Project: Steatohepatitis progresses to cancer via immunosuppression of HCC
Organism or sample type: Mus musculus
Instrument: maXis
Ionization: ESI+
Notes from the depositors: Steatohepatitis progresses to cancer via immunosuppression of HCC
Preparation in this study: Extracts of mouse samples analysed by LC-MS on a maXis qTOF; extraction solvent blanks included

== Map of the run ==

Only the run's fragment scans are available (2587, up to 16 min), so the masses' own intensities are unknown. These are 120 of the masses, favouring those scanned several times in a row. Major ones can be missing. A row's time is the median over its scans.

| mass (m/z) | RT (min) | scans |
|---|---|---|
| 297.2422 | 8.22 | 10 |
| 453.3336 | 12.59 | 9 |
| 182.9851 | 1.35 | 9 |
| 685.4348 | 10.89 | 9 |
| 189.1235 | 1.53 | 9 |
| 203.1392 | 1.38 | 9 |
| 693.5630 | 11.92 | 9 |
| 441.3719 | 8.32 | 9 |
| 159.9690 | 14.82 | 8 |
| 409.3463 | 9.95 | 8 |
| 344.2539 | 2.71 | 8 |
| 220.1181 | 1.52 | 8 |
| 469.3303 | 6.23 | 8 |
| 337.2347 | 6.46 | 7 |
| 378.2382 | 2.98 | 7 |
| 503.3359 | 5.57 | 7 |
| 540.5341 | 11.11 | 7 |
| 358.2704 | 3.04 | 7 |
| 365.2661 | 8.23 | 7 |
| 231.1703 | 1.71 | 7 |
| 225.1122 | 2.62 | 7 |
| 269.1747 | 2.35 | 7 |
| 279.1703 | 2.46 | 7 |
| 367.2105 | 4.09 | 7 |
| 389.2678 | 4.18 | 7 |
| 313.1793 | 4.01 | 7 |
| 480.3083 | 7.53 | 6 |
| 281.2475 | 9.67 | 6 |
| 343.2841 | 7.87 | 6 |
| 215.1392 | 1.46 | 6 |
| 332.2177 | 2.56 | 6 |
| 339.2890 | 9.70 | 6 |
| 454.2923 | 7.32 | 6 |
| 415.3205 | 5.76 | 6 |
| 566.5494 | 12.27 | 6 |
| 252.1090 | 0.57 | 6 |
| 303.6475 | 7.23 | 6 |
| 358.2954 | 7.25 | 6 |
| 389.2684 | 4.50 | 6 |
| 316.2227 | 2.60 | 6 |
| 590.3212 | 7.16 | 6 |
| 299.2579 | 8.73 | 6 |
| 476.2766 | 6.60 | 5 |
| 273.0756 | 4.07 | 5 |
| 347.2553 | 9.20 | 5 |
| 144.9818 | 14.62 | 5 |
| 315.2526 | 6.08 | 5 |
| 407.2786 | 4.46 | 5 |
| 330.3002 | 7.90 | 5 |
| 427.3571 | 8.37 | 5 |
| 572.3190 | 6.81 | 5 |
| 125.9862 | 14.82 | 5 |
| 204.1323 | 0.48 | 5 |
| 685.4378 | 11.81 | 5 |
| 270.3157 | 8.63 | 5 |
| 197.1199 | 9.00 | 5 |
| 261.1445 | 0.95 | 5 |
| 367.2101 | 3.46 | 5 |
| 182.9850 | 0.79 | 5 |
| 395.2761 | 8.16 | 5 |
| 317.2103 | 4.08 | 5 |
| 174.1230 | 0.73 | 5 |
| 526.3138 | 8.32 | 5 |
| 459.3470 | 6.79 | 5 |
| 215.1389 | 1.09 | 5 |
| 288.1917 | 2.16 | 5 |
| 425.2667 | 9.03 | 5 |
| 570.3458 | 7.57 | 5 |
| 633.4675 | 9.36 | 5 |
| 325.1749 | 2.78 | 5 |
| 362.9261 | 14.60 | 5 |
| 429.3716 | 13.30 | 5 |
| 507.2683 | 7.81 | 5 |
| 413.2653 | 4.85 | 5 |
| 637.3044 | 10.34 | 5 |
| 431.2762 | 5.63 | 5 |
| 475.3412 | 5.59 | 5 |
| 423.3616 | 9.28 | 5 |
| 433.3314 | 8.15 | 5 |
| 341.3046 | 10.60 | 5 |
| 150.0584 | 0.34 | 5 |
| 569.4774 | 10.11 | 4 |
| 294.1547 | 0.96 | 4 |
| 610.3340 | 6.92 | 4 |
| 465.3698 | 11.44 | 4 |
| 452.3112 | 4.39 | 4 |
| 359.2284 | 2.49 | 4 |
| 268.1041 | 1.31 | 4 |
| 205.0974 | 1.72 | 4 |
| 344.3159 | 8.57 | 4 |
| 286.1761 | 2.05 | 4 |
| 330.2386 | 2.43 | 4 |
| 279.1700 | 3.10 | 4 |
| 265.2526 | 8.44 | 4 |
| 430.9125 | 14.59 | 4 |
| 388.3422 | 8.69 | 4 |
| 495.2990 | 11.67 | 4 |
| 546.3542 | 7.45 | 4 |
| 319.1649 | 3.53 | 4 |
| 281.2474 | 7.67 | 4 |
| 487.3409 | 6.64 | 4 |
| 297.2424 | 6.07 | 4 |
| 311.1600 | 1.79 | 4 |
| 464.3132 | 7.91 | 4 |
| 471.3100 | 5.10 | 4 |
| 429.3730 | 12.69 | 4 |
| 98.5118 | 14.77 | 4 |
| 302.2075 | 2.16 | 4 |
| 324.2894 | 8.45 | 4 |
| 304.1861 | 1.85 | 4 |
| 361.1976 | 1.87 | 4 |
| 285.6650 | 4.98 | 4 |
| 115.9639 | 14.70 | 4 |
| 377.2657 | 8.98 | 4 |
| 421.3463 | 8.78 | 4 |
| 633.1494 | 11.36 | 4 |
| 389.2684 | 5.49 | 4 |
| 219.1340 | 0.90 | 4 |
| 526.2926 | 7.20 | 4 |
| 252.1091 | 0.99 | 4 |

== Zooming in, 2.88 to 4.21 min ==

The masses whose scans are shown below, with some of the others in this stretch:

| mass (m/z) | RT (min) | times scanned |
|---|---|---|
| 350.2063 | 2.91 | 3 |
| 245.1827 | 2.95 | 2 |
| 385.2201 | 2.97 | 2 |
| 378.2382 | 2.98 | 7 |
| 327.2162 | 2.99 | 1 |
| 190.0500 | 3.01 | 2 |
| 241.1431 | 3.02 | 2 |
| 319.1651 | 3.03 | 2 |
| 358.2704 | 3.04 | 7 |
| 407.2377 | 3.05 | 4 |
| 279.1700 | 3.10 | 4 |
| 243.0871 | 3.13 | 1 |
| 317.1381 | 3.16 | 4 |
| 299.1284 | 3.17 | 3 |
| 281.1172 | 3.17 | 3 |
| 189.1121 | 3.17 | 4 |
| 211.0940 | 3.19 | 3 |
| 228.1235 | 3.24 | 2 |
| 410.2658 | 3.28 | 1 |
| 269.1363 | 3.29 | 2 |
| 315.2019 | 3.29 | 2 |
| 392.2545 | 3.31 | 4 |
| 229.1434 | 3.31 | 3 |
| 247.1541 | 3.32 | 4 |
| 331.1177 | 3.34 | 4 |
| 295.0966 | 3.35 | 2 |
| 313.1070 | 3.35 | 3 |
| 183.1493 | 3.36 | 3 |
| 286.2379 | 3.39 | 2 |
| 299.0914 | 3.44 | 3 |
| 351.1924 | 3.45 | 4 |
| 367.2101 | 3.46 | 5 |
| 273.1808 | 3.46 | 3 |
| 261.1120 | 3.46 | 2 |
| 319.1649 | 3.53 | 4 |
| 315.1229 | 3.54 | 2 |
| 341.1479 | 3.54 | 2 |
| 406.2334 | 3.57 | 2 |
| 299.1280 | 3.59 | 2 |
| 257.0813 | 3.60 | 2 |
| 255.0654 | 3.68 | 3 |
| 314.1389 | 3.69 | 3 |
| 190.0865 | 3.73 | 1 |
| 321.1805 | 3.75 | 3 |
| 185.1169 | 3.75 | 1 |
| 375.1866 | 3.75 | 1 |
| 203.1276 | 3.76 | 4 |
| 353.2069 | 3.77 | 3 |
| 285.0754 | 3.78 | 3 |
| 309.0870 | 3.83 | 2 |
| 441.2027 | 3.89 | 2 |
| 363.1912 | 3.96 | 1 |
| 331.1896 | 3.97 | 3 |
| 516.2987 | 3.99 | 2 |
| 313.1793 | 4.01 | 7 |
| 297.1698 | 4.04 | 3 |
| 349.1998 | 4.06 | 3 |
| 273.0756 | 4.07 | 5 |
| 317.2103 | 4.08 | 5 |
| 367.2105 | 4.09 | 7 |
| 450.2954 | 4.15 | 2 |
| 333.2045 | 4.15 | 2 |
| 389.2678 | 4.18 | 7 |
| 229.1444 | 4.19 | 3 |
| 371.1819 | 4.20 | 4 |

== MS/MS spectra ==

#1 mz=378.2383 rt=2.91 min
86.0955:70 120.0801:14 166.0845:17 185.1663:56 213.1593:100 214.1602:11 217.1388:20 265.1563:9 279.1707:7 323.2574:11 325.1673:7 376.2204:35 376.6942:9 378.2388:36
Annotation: C20H32N3O4+; most likely C20H31N3O4 as [M+H]+. No structure assigned. This scan alone may not settle the call. Estimated probability 0.76.
Chance of each structure for C20H31N3O4 [M+H]+: 5% Leu-Val-Phe, CC(C)CC(N)C(=O)NC(C(=O)NC(Cc1ccccc1)C(=O)O)C(C)C; 5% Val-Ile-Phe, CCC(C)C(NC(=O)C(N)C(C)C)C(=O)NC(Cc1ccccc1)C(=O)O; 4% Ile-Val-Phe, CCC(C)C(N)C(=O)NC(C(=O)NC(Cc1ccccc1)C(=O)O)C(C)C; 86% other

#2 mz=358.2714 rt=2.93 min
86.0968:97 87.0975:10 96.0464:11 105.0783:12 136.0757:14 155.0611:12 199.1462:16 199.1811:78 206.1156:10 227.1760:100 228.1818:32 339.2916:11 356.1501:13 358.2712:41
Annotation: Composition C18H36N3O4+; not identified further. This scan alone may not settle the call. Estimated probability 0.91.
Chance of each structure for C18H35N3O4 [M+H]+: 15% Leu-leu-leu, CC(C)CC(N)C(=O)NC(CC(C)C)C(=O)NC(CC(C)C)C(=O)O; 9% Ile-Ile-Ile, CCC(C)C(N)C(=O)NC(C(=O)NC(C(=O)O)C(C)CC)C(C)CC; 5% Leu-Ile-Ile, CCC(C)C(NC(=O)C(NC(=O)C(N)CC(C)C)C(C)CC)C(=O)O; 5% Leu-Leu-Ile, CCC(C)C(NC(=O)C(CC(C)C)NC(=O)C(N)CC(C)C)C(=O)O; 4% Leu-Ile-Leu, CCC(C)C(NC(=O)C(N)CC(C)C)C(=O)NC(CC(C)C)C(=O)O; 62% other

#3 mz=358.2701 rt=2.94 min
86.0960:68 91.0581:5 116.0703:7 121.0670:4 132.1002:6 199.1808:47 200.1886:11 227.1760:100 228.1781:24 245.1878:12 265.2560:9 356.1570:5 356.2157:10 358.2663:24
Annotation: C18H36N3O4+; most likely C18H35N3O4 as [M+H]+. No structure assigned. Estimated probability 0.95.
Chance of each structure for C18H35N3O4 [M+H]+: 14% Leu-leu-leu, CC(C)CC(N)C(=O)NC(CC(C)C)C(=O)NC(CC(C)C)C(=O)O; 4% Ile-Ile-Ile, CCC(C)C(N)C(=O)NC(C(=O)NC(C(=O)O)C(C)CC)C(C)CC; 3% Ile-Leu-Leu, CCC(C)C(N)C(=O)NC(CC(C)C)C(=O)NC(CC(C)C)C(=O)O; 3% Leu-Ile-Leu, CCC(C)C(NC(=O)C(N)CC(C)C)C(=O)NC(CC(C)C)C(=O)O; 76% other

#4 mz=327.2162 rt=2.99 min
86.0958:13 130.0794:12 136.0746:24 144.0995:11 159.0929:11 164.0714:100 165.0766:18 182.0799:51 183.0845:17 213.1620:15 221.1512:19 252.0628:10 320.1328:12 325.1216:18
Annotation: Low-mass fragments fit 86.0958 C5H12N+.

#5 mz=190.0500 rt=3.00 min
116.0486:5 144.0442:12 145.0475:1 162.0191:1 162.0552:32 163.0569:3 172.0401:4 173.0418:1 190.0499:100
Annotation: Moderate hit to Kynurenic acid, O=C(O)c1cc(O)c2ccccc2n1; C10H7NO3 as [M+H]+. The formula is firmer than the structure.

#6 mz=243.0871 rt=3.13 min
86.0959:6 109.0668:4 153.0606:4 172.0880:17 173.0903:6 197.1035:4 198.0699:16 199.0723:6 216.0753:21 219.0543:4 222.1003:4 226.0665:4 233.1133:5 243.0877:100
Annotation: Neutral losses: HCN to 216.0753. Composition C12H11N4O2+; not identified further.

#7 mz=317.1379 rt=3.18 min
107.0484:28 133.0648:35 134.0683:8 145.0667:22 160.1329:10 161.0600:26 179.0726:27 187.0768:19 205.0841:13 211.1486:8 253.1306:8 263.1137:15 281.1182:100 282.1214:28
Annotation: Composition C18H21O5+; not identified further. Another ion of the same compound would help confirm this. Estimated probability 0.96.

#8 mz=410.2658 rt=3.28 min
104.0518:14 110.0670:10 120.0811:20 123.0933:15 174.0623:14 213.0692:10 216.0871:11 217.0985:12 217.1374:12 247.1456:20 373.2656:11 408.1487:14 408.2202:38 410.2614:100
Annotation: Low-mass fragments fit 120.0811 C8H10N+.

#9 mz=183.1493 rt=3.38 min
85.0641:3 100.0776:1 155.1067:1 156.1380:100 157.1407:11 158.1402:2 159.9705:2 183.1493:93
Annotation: C10H19N2O+; most likely C10H18N2O as [M+H]+. No structure assigned. Estimated probability 0.97.

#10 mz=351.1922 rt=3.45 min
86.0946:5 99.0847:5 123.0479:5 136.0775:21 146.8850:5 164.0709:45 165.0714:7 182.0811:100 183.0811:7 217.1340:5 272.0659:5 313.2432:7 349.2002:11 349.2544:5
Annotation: Ion formula probably C18H27N2O5+. Estimated probability 0.60.

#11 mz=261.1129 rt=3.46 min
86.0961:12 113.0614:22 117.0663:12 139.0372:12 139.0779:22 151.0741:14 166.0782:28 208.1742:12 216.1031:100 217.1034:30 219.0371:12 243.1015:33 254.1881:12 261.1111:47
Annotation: Neutral losses: H2O to 243.1015. Low-mass fragments fit 86.0961 C5H12N+.

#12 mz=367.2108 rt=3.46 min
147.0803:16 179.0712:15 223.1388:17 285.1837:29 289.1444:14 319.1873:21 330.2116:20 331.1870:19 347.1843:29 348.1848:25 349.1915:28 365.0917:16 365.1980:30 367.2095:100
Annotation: Ion formula probably C20H31O6+. This scan alone may not settle the call.

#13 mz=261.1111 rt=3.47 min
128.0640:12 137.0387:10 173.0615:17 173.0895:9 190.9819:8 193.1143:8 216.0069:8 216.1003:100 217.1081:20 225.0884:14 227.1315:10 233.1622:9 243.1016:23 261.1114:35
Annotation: Neutral losses: H2O to 243.1016.

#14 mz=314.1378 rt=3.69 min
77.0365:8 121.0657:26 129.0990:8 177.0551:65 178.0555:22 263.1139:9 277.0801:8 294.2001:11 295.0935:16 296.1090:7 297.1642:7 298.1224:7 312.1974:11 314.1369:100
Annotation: [M+H]+ of C18H19NO4; a weak lead is feruloyltyramine, COc1cc(C=CC(=O)NCCc2ccc(O)cc2)ccc1O or something close to it.

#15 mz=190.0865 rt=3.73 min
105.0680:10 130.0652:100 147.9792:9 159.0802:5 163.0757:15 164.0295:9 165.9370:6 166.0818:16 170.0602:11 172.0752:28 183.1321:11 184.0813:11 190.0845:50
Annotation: C11H12NO2+; most likely C11H11NO2 as [M+H]+. No structure assigned. Estimated probability 0.93. Likely class: Indoles and derivatives.
Chance of each structure for C11H11NO2 [M+H]+: 43% Indole-3-propionic acid, O=C(O)CCc1c[nH]c2ccccc12; 57% other

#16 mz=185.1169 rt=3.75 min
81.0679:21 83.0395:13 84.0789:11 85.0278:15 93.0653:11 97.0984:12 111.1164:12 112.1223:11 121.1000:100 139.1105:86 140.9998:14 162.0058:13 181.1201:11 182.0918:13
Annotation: Neutral losses: CH2O2 to 139.1105, CH2O2 + H2O to 121.1000, C2H2O3 to 111.1164. Low-mass fragments fit 111.1164 C8H15+, 85.0278 C4H5O2+.

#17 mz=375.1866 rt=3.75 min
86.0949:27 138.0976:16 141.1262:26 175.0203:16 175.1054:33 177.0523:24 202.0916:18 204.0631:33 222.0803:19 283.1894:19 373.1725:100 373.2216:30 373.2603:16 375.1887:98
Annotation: Ion formula probably C18H28N2NaO5+. Another ion of the same compound would help confirm this.

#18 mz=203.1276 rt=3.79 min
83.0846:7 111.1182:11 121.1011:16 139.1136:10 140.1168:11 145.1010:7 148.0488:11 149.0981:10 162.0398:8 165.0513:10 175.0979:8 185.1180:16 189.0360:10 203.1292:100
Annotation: Neutral losses: H2O to 185.1180. C10H19O4+; most likely C10H18O4 as [M+H]+. No structure assigned.

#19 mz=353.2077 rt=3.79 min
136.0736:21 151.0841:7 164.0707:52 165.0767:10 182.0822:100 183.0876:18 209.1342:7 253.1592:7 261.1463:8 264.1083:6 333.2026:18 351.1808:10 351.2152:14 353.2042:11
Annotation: Ion formula probably C18H29N2O5+. This scan alone may not settle the call.

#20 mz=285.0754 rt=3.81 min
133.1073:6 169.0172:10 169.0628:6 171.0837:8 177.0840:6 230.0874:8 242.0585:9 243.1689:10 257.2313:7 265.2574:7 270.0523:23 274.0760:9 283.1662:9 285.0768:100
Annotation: Ion formula probably C16H13O5+.

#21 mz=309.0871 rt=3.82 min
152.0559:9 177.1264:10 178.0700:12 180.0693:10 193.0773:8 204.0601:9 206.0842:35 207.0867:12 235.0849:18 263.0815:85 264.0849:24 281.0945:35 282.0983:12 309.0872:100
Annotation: Neutral losses: CH2O2 to 263.0815. C17H13N2O4+; most likely C17H12N2O4 as [M+H]+. No structure assigned.

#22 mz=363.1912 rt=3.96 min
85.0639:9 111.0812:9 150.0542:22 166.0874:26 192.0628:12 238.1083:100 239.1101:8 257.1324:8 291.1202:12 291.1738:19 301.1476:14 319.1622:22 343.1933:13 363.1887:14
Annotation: Ion formula probably C19H27N2O5+. Estimated probability 0.59.

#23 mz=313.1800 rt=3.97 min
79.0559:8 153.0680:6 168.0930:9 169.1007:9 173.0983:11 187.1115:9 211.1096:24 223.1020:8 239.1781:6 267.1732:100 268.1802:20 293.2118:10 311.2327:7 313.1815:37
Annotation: C20H25O3+; most likely C20H24O3 as [M+H]+. No structure assigned. Estimated probability 0.76.

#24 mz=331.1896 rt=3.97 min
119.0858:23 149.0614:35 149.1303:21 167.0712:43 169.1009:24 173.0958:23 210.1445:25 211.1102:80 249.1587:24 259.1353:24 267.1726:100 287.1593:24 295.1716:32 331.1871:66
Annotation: Neutral losses: CH2O2 + H2O to 267.1726. Low-mass fragments fit 169.1009 C13H13+, 119.0858 C9H11+.

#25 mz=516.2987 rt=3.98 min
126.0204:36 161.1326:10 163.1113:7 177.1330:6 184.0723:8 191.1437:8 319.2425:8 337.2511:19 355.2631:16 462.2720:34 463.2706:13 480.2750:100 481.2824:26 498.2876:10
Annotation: Neutral losses: H2O to 498.2876. Composition C26H46NO7S+; not identified further. This scan alone may not settle the call.

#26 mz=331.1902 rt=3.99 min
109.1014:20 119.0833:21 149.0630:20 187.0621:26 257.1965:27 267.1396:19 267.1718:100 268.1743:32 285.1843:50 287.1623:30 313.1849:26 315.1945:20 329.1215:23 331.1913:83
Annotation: Neutral losses: CH2O2 to 285.1843. Composition C20H27O4+; not identified further.

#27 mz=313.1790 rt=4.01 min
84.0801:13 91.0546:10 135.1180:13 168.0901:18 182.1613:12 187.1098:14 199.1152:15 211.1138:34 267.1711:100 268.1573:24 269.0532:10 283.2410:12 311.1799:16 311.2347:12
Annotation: Neutral losses: CH3NO to 268.1573. Low-mass fragments fit 91.0546 C7H7+, 84.0801 C5H10N+.

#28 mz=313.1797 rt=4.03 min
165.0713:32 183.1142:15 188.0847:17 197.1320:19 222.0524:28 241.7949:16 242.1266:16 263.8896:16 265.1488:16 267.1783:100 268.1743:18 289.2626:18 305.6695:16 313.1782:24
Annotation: Ion formula probably C20H25O3+. Some main peaks are unassigned, so the spectrum may be mixed.

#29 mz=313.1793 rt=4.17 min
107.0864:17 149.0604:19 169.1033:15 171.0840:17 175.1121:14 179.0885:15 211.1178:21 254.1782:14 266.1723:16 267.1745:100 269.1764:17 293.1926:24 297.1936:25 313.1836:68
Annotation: Neutral losses: CH2O2 to 267.1745. Tentative formulas, best first: C20H25O3+, score 0.18.

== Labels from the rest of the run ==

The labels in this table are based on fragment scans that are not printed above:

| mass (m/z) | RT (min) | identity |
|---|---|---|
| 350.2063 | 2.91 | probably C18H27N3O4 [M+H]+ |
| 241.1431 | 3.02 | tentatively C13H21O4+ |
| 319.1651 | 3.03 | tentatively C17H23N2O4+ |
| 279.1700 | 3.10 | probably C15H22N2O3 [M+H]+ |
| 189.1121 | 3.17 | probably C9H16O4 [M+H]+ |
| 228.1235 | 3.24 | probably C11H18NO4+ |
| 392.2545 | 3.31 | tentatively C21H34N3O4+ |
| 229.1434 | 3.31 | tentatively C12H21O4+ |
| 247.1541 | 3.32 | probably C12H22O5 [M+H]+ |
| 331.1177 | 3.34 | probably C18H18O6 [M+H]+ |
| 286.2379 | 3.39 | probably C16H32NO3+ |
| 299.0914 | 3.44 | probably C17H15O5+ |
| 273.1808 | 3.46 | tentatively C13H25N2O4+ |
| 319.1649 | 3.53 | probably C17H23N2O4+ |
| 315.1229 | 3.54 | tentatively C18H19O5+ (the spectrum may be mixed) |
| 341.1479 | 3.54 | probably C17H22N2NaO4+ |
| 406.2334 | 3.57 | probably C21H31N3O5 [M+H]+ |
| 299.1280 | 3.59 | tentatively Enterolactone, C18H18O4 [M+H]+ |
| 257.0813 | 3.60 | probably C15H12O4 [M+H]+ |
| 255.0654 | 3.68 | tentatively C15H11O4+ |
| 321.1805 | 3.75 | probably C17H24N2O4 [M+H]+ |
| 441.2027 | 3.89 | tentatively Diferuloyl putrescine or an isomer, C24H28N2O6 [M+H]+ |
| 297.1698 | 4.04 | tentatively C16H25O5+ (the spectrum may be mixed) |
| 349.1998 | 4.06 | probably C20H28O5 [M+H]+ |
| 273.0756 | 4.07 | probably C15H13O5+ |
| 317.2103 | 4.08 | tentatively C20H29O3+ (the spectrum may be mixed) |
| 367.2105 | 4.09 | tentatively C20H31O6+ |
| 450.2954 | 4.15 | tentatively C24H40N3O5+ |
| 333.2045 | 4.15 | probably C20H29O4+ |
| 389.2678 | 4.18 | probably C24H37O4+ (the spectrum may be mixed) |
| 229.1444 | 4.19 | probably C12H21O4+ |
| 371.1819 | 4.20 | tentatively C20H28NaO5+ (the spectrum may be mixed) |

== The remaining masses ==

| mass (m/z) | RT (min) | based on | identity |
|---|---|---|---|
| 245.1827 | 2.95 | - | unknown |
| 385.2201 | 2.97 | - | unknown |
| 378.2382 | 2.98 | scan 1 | probably C20H31N3O4 [M+H]+ |
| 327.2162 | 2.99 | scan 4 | unknown |
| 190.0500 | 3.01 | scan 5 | tentatively Kynurenic acid or an isomer, C10H7NO3 [M+H]+ |
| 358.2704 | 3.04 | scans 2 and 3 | probably C18H35N3O4 [M+H]+ |
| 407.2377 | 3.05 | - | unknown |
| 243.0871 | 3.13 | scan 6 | probably C12H11N4O2+ |
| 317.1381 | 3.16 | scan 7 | probably C18H21O5+ |
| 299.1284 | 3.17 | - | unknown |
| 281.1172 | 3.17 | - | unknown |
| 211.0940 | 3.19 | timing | probably [M+Na]+ of the molecule that gives 189.1121 (C9H16O4) |
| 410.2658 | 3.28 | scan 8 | unknown |
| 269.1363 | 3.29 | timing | probably [M+Na]+ of the molecule that gives 247.1541 (C12H22O5) |
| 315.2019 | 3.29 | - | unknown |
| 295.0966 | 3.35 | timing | probably [M+H-2H2O]+ of the molecule that gives 331.1177 (C18H18O6) |
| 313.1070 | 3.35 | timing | probably [M+H-H2O]+ of the molecule that gives 331.1177 (C18H18O6) |
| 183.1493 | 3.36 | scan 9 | probably C10H18N2O [M+H]+ |
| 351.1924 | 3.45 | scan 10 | tentatively C18H27N2O5+ |
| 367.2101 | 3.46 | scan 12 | tentatively C20H31O6+ |
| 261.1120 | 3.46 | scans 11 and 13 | unknown |
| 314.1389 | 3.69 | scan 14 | tentatively feruloyltyramine or an isomer, C18H19NO4 [M+H]+ |
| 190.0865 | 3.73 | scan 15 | probably C11H11NO2 [M+H]+ |
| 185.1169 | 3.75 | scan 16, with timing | probably [M+H-H2O]+ of the molecule that gives 203.1276 (C10H18O4) |
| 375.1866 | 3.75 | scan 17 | tentatively C18H28N2NaO5+ |
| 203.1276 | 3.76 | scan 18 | probably C10H18O4 [M+H]+ |
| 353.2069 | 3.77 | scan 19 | tentatively C18H29N2O5+ |
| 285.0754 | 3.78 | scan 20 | tentatively C16H13O5+ |
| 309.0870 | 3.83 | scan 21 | probably C17H12N2O4 [M+H]+ |
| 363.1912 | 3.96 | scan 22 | tentatively C19H27N2O5+ |
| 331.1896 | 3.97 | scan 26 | probably C20H27O4+ |
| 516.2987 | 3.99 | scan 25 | probably C26H46NO7S+ |
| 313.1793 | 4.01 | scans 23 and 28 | probably C20H24O3 [M+H]+ |

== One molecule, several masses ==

- At 3.17 min, 2 masses probably come from one molecule, C9H16O4: 189.1121 [M+H]+ and 211.0940 [M+Na]+.
- At 3.32 min, 2 masses probably come from one molecule, C12H22O5: 247.1541 [M+H]+ and 269.1363 [M+Na]+.
- At 3.34 min, 3 masses probably come from one molecule, C18H18O6: 331.1177 [M+H]+, 313.1070 [M+H-H2O]+ and 295.0966 [M+H-2H2O]+.
- At 3.76 min, 2 masses probably come from one molecule, C10H18O4: 203.1276 [M+H]+ and 185.1169 [M+H-H2O]+.